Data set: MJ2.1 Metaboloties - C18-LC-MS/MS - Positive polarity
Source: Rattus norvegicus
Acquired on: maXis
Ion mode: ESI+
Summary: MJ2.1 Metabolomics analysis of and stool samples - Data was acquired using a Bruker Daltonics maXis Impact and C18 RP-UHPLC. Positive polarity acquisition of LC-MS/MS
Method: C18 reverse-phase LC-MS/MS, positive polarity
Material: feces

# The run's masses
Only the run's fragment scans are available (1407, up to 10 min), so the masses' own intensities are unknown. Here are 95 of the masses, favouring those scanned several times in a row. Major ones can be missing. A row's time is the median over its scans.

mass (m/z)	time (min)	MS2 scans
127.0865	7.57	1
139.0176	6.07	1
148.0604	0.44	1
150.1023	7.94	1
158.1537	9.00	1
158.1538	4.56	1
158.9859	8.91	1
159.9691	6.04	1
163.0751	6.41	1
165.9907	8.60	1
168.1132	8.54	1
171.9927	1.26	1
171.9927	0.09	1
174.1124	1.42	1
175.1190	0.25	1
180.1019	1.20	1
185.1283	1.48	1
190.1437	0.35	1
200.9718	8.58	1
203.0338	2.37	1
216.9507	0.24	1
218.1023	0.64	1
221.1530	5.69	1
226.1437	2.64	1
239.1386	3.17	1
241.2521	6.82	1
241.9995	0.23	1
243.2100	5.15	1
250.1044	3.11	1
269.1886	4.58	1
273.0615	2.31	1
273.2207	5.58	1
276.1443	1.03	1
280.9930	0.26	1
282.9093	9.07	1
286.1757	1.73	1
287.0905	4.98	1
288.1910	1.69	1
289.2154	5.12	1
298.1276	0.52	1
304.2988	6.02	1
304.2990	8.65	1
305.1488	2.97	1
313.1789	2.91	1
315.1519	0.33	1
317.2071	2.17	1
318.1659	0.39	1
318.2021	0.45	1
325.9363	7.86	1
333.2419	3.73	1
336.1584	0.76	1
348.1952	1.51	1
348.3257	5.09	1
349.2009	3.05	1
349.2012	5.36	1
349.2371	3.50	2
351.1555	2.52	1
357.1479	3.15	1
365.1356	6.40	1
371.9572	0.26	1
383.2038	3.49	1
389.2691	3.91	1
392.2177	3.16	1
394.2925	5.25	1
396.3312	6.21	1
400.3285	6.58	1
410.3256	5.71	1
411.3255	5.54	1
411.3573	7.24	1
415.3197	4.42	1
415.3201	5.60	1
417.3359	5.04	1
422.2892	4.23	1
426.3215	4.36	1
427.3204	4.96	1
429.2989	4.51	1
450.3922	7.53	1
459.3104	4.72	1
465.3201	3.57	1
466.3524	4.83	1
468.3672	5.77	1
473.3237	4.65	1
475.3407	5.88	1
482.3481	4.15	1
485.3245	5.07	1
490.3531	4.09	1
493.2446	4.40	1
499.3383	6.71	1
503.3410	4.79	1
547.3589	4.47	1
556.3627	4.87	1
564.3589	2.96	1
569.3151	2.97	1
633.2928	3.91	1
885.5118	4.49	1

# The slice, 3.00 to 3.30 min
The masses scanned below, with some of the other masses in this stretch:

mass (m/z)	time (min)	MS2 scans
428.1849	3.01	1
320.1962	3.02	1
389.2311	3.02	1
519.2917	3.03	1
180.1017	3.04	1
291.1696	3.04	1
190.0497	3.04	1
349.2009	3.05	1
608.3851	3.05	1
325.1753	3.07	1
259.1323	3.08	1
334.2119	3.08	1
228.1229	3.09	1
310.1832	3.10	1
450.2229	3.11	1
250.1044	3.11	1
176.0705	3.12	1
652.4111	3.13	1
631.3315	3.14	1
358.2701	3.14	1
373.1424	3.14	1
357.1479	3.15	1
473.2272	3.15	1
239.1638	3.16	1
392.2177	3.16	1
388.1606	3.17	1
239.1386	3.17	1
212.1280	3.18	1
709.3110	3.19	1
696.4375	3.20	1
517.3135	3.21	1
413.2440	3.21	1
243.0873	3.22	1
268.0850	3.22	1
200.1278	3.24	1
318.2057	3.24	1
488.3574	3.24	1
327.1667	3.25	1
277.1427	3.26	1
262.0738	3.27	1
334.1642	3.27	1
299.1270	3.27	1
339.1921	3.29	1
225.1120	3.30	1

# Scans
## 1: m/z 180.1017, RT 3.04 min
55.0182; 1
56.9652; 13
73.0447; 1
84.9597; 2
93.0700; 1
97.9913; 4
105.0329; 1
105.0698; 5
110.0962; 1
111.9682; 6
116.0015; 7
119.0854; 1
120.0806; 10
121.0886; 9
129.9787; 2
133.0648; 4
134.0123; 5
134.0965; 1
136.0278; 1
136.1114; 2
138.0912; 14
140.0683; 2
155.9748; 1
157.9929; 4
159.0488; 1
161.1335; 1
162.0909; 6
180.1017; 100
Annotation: Ion formula C10H14NO2+; adduct and structure open. May be an in-source fragment.
Assigned peaks:
55.0182 = C3H3O+ (loss of C7H11NO)
93.0700 = C7H9+ (loss of C3H5NO2)
105.0329 = C7H5O+ (loss of C3H9NO)
105.0698 = C8H9+ (loss of C2H5NO2)
110.0962 = C7H12N+ (loss of C3H2O2)
119.0854 = C9H11+ (loss of CH3NO2)
120.0806 = C8H10N+ (loss of C2H4O2)
121.0886 = C8H11N+•
133.0648 = C9H9O+ (loss of CH5NO)
134.0965 = C9H12N+ (loss of CH2O2)
136.1114 = C9H14N+ (loss of CO2)
138.0912 = C8H12NO+ (loss of C2H2O)
162.0909 = C10H12NO+ (loss of H2O)
180.1017 = precursor

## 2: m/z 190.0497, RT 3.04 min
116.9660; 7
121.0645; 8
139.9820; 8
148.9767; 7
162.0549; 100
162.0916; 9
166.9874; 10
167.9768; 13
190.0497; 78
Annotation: [M+H]+ of C10H7NO3; probably Kynurenic acid, O=C(O)c1cc(=O)c2ccccc2[nH]1 or a near isomer.
Assigned peaks:
162.0549 = C9H8NO2+ (loss of CO)
190.0497 = precursor
Ranked candidates for C10H7NO3 [M+H]+:
Kynurenic acid, O=C(O)c1cc(=O)c2ccccc2[nH]1 (38%)
something else (62%)

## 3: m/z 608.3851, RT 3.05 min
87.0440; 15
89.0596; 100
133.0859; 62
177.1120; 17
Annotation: HO-PEG13-OH, OCCOCCOCCOCCOCCOCCOCCOCCOCCOCCOCCOCCOCCO; C26H54O14, [M+NH4]+. No standard was run.
Assigned peaks:
87.0440 = C4H7O2+
89.0596 = C4H9O2+ (*CCOCCO)
133.0859 = C6H13O3+ (*CCOCCOCCO)
177.1120 = C8H17O4+ (*CCOCCOCCOCCO)
Ranked candidates for C26H54O14 [M+NH4]+:
HO-PEG13-OH, OCCOCCOCCOCCOCCOCCOCCOCCOCCOCCOCCOCCOCCO (97%)
something else (3%)

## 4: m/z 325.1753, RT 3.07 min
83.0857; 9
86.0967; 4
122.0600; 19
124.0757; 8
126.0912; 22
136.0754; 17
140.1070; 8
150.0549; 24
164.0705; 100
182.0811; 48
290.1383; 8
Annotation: Ion formula probably C16H25N2O5+. This ion alone may not settle the call.
Assigned peaks:
83.0857 = C6H11+
86.0967 = C5H12N+
122.0600 = C7H8NO+
124.0757 = C7H10NO+
126.0912 = C7H12NO+ (loss of C9H13NO4)
136.0754 = C8H10NO+ (loss of C8H15NO4)
140.1070 = C8H14NO+ (loss of C8H11NO4)
150.0549 = C8H8NO2+ (loss of C8H17NO3)
164.0705 = C9H10NO2+ (loss of C7H15NO3)
182.0811 = C9H12NO3+ (loss of C7H13NO2)
290.1383 = C16H20NO4+ (loss of H2O + NH3)

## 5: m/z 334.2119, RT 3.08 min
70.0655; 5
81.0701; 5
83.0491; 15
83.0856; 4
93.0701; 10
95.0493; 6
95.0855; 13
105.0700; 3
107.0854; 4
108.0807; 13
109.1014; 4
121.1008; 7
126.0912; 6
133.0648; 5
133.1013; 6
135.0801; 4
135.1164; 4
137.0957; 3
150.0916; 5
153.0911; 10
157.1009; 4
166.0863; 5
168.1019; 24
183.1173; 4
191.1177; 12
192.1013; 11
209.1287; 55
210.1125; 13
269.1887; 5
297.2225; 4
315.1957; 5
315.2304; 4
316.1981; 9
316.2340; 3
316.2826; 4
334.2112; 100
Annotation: Level 4: C18H27N3O3 | [M+H]+.
Assigned peaks:
70.0655 = C4H8N+
81.0701 = C6H9+
83.0491 = C5H7O+
83.0856 = C6H11+
93.0701 = C7H9+
95.0493 = C6H7O+
95.0855 = C7H11+
105.0700 = C8H9+
107.0854 = C8H11+
108.0807 = C7H10N+
109.1014 = C8H13+
121.1008 = C9H13+
126.0912 = C7H12NO+
133.0648 = C9H9O+
133.1013 = C10H13+
135.0801 = C9H11O+ (loss of C9H17N3O2)
135.1164 = C10H15+ (loss of C8H13N3O3)
137.0957 = C9H13O+ (loss of C9H15N3O2)
150.0916 = C9H12NO+ (loss of C9H16N2O2)
153.0911 = C9H13O2+ (loss of C9H15N3O)
157.1009 = C12H13+ (loss of C6H15N3O3)
166.0863 = C9H12NO2+ (loss of C9H16N2O)
168.1019 = C9H14NO2+ (loss of C9H14N2O)
183.1173 = C14H15+ (loss of C4H13N3O3)
191.1177 = C11H15N2O+ (loss of C7H13NO2)
192.1013 = C11H14NO2+ (loss of C7H14N2O)
209.1287 = C11H17N2O2+ (loss of C7H11NO)
210.1125 = C11H16NO3+ (loss of C7H12N2)
334.2112 = precursor

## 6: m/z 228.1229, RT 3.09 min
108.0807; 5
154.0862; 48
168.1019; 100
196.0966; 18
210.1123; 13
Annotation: Likely formula C11H17NO4 ([M+H]+, ion C11H18NO4+).
Assigned peaks:
108.0807 = C7H10N+ (loss of C4H8O4)
154.0862 = C8H12NO2+ (loss of C3H6O2)
168.1019 = C9H14NO2+ (loss of C2H4O2)
196.0966 = C10H14NO3+ (loss of CH4O)
210.1123 = C11H16NO3+ (loss of H2O)

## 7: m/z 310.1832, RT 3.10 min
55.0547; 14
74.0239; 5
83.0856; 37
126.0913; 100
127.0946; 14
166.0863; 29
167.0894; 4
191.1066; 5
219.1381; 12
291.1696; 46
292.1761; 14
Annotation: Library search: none. No confident formula. Fragments with one fitting formula: 126.0913 C7H12NO+, 83.0856 C6H11+, 55.0547 C4H7+.

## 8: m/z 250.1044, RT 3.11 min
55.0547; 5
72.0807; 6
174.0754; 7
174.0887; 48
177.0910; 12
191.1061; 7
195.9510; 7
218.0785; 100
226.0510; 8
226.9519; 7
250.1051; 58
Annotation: Comes out with scan 6, and together they fit one molecule, C11H17NO4, as [M+H]+ there and [M+Na]+ here. The ion is then C11H17NNaO4+.
Assigned peaks:
55.0547 = C4H7+ (loss of C7H10NNaO4)
72.0807 = C4H10N+ (loss of C7H7NaO4)
174.0754 = C7H12NO4+ (loss of C4H5Na)
174.0887 = C9H13NNaO+ (loss of C2H4O3)
177.0910 = C11H13O2+
218.0785 = C10H13NNaO3+ (loss of CH4O)
250.1051 = precursor

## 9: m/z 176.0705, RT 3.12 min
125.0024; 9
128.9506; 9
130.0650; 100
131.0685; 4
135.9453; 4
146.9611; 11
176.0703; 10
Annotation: [M+H]+ of C10H9NO2, probably Indole-3-acetic acid, O=C(O)Cc1c[nH]c2ccccc12. Class: Indoles and derivatives.
Assigned peaks:
130.0650 = C9H8N+ indolylmethyl (quinolinium)
176.0703 = precursor
Ranked candidates for C10H9NO2 [M+H]+:
Indole-3-acetic acid, O=C(O)Cc1c[nH]c2ccccc12 (80%)
something else (20%)

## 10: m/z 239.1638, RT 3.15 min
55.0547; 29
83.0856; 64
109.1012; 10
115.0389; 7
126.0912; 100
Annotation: Likely formula C14H22O3 ([M+H]+, ion C14H23O3+).
Assigned peaks:
55.0547 = C4H7+ (loss of C10H16O3)
83.0856 = C6H11+ (loss of C8H12O3)
109.1012 = C8H13+ (loss of C6H10O3)
115.0389 = C5H7O3+ (loss of C9H16)
Ranked candidates for C14H22O3 [M+H]+:
cyclohexanecarbonyl cyclohexanecarboxylate, O=C(OC(=O)C1CCCCC1)C1CCCCC1 (11%)
something else (89%)

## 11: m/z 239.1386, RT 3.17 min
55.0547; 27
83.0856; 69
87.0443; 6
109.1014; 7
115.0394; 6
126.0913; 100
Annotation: Ion formula probably C12H19N2O3+.
Assigned peaks:
55.0547 = C4H7+ (loss of C8H12N2O3)
83.0856 = C6H11+ (loss of C6H8N2O3)
87.0443 = C4H7O2+ (loss of C8H12N2O)
109.1014 = C8H13+ (loss of C4H6N2O3)
115.0394 = C5H7O3+ (loss of C7H12N2)
126.0913 = C7H12NO+ (loss of C5H7NO2)

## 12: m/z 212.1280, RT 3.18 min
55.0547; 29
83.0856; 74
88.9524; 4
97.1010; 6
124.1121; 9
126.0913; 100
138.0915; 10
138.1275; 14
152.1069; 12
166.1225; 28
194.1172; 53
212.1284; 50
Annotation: Likely formula C11H17NO3 ([M+H]+, ion C11H18NO3+).
Assigned peaks:
55.0547 = C4H7+ (loss of C7H11NO3)
83.0856 = C6H11+ (loss of C5H7NO3)
97.1010 = C7H13+ (loss of C4H5NO3)
124.1121 = C8H14N+ (loss of C3H4O3)
126.0913 = C7H12NO+ (loss of C4H6O2)
138.0915 = C8H12NO+ (loss of C3H6O2)
138.1275 = C9H16N+ (loss of C2H2O3)
152.1069 = C9H14NO+ (loss of C2H4O2)
166.1225 = C10H16NO+ (loss of CH2O2)
194.1172 = C11H16NO2+ (loss of H2O)
212.1284 = precursor

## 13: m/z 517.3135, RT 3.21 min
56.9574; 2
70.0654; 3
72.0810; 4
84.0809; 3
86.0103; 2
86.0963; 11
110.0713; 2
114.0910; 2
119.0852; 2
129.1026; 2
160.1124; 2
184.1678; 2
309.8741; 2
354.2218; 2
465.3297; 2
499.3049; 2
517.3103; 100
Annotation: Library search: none. No confident formula. Neutral losses: H2O to 499.3049. Fragments with one fitting formula: 160.1124 C11H14N+, 129.1026 C6H13N2O+, 119.0852 C9H11+, 110.0713 C5H8N3+, 86.0963 C5H12N+, 84.0809 C5H10N+, 72.0810 C4H10N+, 70.0654 C4H8N+.

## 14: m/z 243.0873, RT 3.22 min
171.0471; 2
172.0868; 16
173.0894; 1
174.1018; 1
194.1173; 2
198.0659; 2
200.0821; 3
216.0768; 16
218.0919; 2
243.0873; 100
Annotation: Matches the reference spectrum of lumichrome. Formula C12H10N4O2, ion [M+H]+, structure Cc1cc2nc3nc(O)nc(O)c3nc2cc1C.
Assigned peaks:
172.0868 = C10H10N3+ (loss of C2HNO2)
198.0659 = C11H8N3O+ (loss of CH3NO)
200.0821 = C11H10N3O+ (loss of HNCO)
216.0768 = C11H10N3O2+ (loss of HCN)
243.0873 = precursor

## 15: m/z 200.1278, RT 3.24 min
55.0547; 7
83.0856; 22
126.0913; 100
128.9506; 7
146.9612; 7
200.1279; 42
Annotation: Likely formula C10H17NO3 ([M+H]+, ion C10H18NO3+).
Assigned peaks:
55.0547 = C4H7+ (loss of C6H11NO3)
83.0856 = C6H11+ (loss of C4H7NO3)
126.0913 = C7H12NO+ (loss of C3H6O2)
200.1279 = precursor

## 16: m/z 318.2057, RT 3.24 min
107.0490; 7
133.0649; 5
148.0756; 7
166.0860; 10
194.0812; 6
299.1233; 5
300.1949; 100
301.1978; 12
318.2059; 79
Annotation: Ion formula C19H28NO3+; adduct and structure open.
Assigned peaks:
107.0490 = C7H7O+
133.0649 = C9H9O+ (loss of C10H19NO2)
148.0756 = C9H10NO+ (loss of C10H18O2)
166.0860 = C9H12NO2+ (loss of C10H16O)
194.0812 = C10H12NO3+ (loss of C9H16)
300.1949 = C19H26NO2+ (loss of H2O)
318.2059 = precursor

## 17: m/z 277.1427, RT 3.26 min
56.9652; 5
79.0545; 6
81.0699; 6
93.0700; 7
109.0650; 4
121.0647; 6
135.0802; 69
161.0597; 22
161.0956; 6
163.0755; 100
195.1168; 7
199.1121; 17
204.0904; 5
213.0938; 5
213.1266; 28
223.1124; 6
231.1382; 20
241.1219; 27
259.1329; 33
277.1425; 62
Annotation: Ion formula C16H21O4+; adduct and structure open.
Assigned peaks:
79.0545 = C6H7+ (loss of C10H14O4)
81.0699 = C6H9+ (loss of C10H12O4)
93.0700 = C7H9+ (loss of C9H12O4)
109.0650 = C7H9O+ (loss of C9H12O3)
121.0647 = C8H9O+ (loss of C8H12O3)
135.0802 = C9H11O+ (loss of C7H10O3)
161.0597 = C10H9O2+ (loss of C6H12O2)
161.0956 = C11H13O+ (loss of C5H8O3)
163.0755 = C10H11O2+ (loss of C6H10O2)
195.1168 = C15H15+
199.1121 = C14H15O+ (loss of C2H6O3)
213.1266 = C15H17O+ (loss of CH2O2 + H2O)
223.1124 = C16H15O+ (loss of 3 H2O)
231.1382 = C15H19O2+ (loss of CH2O2)
241.1219 = C16H17O2+ (loss of 2 H2O)
259.1329 = C16H19O3+ (loss of H2O)
277.1425 = precursor

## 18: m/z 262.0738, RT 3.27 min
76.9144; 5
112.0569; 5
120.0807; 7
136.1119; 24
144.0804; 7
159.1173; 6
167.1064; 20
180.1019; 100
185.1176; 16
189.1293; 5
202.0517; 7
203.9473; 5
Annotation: Ion formula probably C10H16NO5S+. A better scan would help confirm this.
Assigned peaks:
120.0807 = C8H10N+ (loss of C2H6O5S)
136.1119 = C9H14N+ (loss of CH2O5S)
144.0804 = C10H10N+
167.1064 = C10H15O2+ (loss of HNO3S)
180.1019 = C10H14NO2+ (loss of H2O3S)

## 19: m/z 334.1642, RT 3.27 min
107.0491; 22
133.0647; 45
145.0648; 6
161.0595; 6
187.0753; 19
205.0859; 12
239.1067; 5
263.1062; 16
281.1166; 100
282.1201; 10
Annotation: Likely formula C18H20O5 ([M+NH4]+, ion C18H24NO5+).
Assigned peaks:
107.0491 = C7H7O+
133.0647 = C9H9O+
145.0648 = C10H9O+ (loss of C8H15NO4)
161.0595 = C10H9O2+ (loss of C8H15NO3)
187.0753 = C12H11O2+ (loss of C6H13NO3)
205.0859 = C12H13O3+ (loss of C6H11NO2)
239.1067 = C16H15O2+
263.1062 = C18H15O2+
281.1166 = C18H17O3+ (loss of 2 H2O + NH3)

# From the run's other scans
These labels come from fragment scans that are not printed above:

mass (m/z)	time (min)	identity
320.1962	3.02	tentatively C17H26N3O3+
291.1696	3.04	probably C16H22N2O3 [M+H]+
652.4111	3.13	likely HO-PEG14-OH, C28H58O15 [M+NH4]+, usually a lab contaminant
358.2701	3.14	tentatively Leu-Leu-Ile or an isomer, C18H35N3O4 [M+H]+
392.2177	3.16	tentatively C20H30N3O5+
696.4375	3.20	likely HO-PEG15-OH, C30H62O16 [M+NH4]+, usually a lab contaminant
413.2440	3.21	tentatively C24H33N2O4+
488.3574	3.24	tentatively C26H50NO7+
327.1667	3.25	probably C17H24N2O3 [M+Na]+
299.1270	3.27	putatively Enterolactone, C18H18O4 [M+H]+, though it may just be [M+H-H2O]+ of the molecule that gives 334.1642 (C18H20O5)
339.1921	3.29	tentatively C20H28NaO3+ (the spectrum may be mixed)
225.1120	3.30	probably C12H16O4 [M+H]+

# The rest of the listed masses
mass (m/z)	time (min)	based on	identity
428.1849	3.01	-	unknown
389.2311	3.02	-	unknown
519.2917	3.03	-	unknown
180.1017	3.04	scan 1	C10H14NO2+
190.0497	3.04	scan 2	likely Kynurenic acid or an isomer, C10H7NO3 [M+H]+
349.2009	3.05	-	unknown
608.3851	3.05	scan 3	HO-PEG13-OH, C26H54O14 [M+NH4]+, usually a lab contaminant
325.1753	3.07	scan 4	tentatively C16H25N2O5+
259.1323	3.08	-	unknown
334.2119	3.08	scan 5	probably C18H27N3O3 [M+H]+
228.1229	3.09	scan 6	probably C11H17NO4 [M+H]+
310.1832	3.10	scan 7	unknown
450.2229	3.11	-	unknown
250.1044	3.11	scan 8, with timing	probably [M+Na]+ of the molecule that gives 228.1229 (C11H17NO4)
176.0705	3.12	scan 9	likely Indole-3-acetic acid, C10H9NO2 [M+H]+
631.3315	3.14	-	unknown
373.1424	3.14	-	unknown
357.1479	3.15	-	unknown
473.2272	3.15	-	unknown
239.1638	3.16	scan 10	probably C14H22O3 [M+H]+
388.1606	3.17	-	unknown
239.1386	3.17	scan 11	tentatively C12H19N2O3+
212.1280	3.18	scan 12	probably C11H17NO3 [M+H]+
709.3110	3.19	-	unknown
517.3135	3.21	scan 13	unknown
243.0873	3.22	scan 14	putatively lumichrome, C12H10N4O2 [M+H]+
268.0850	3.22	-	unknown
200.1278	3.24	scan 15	probably C10H17NO3 [M+H]+
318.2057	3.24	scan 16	C19H28NO3+
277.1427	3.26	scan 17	C16H21O4+
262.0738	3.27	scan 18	tentatively C10H16NO5S+
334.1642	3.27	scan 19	probably C18H20O5 [M+NH4]+

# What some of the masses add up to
- At 3.09 min, 2 masses probably come from one molecule, C11H17NO4: 228.1229 [M+H]+ and 250.1044 [M+Na]+.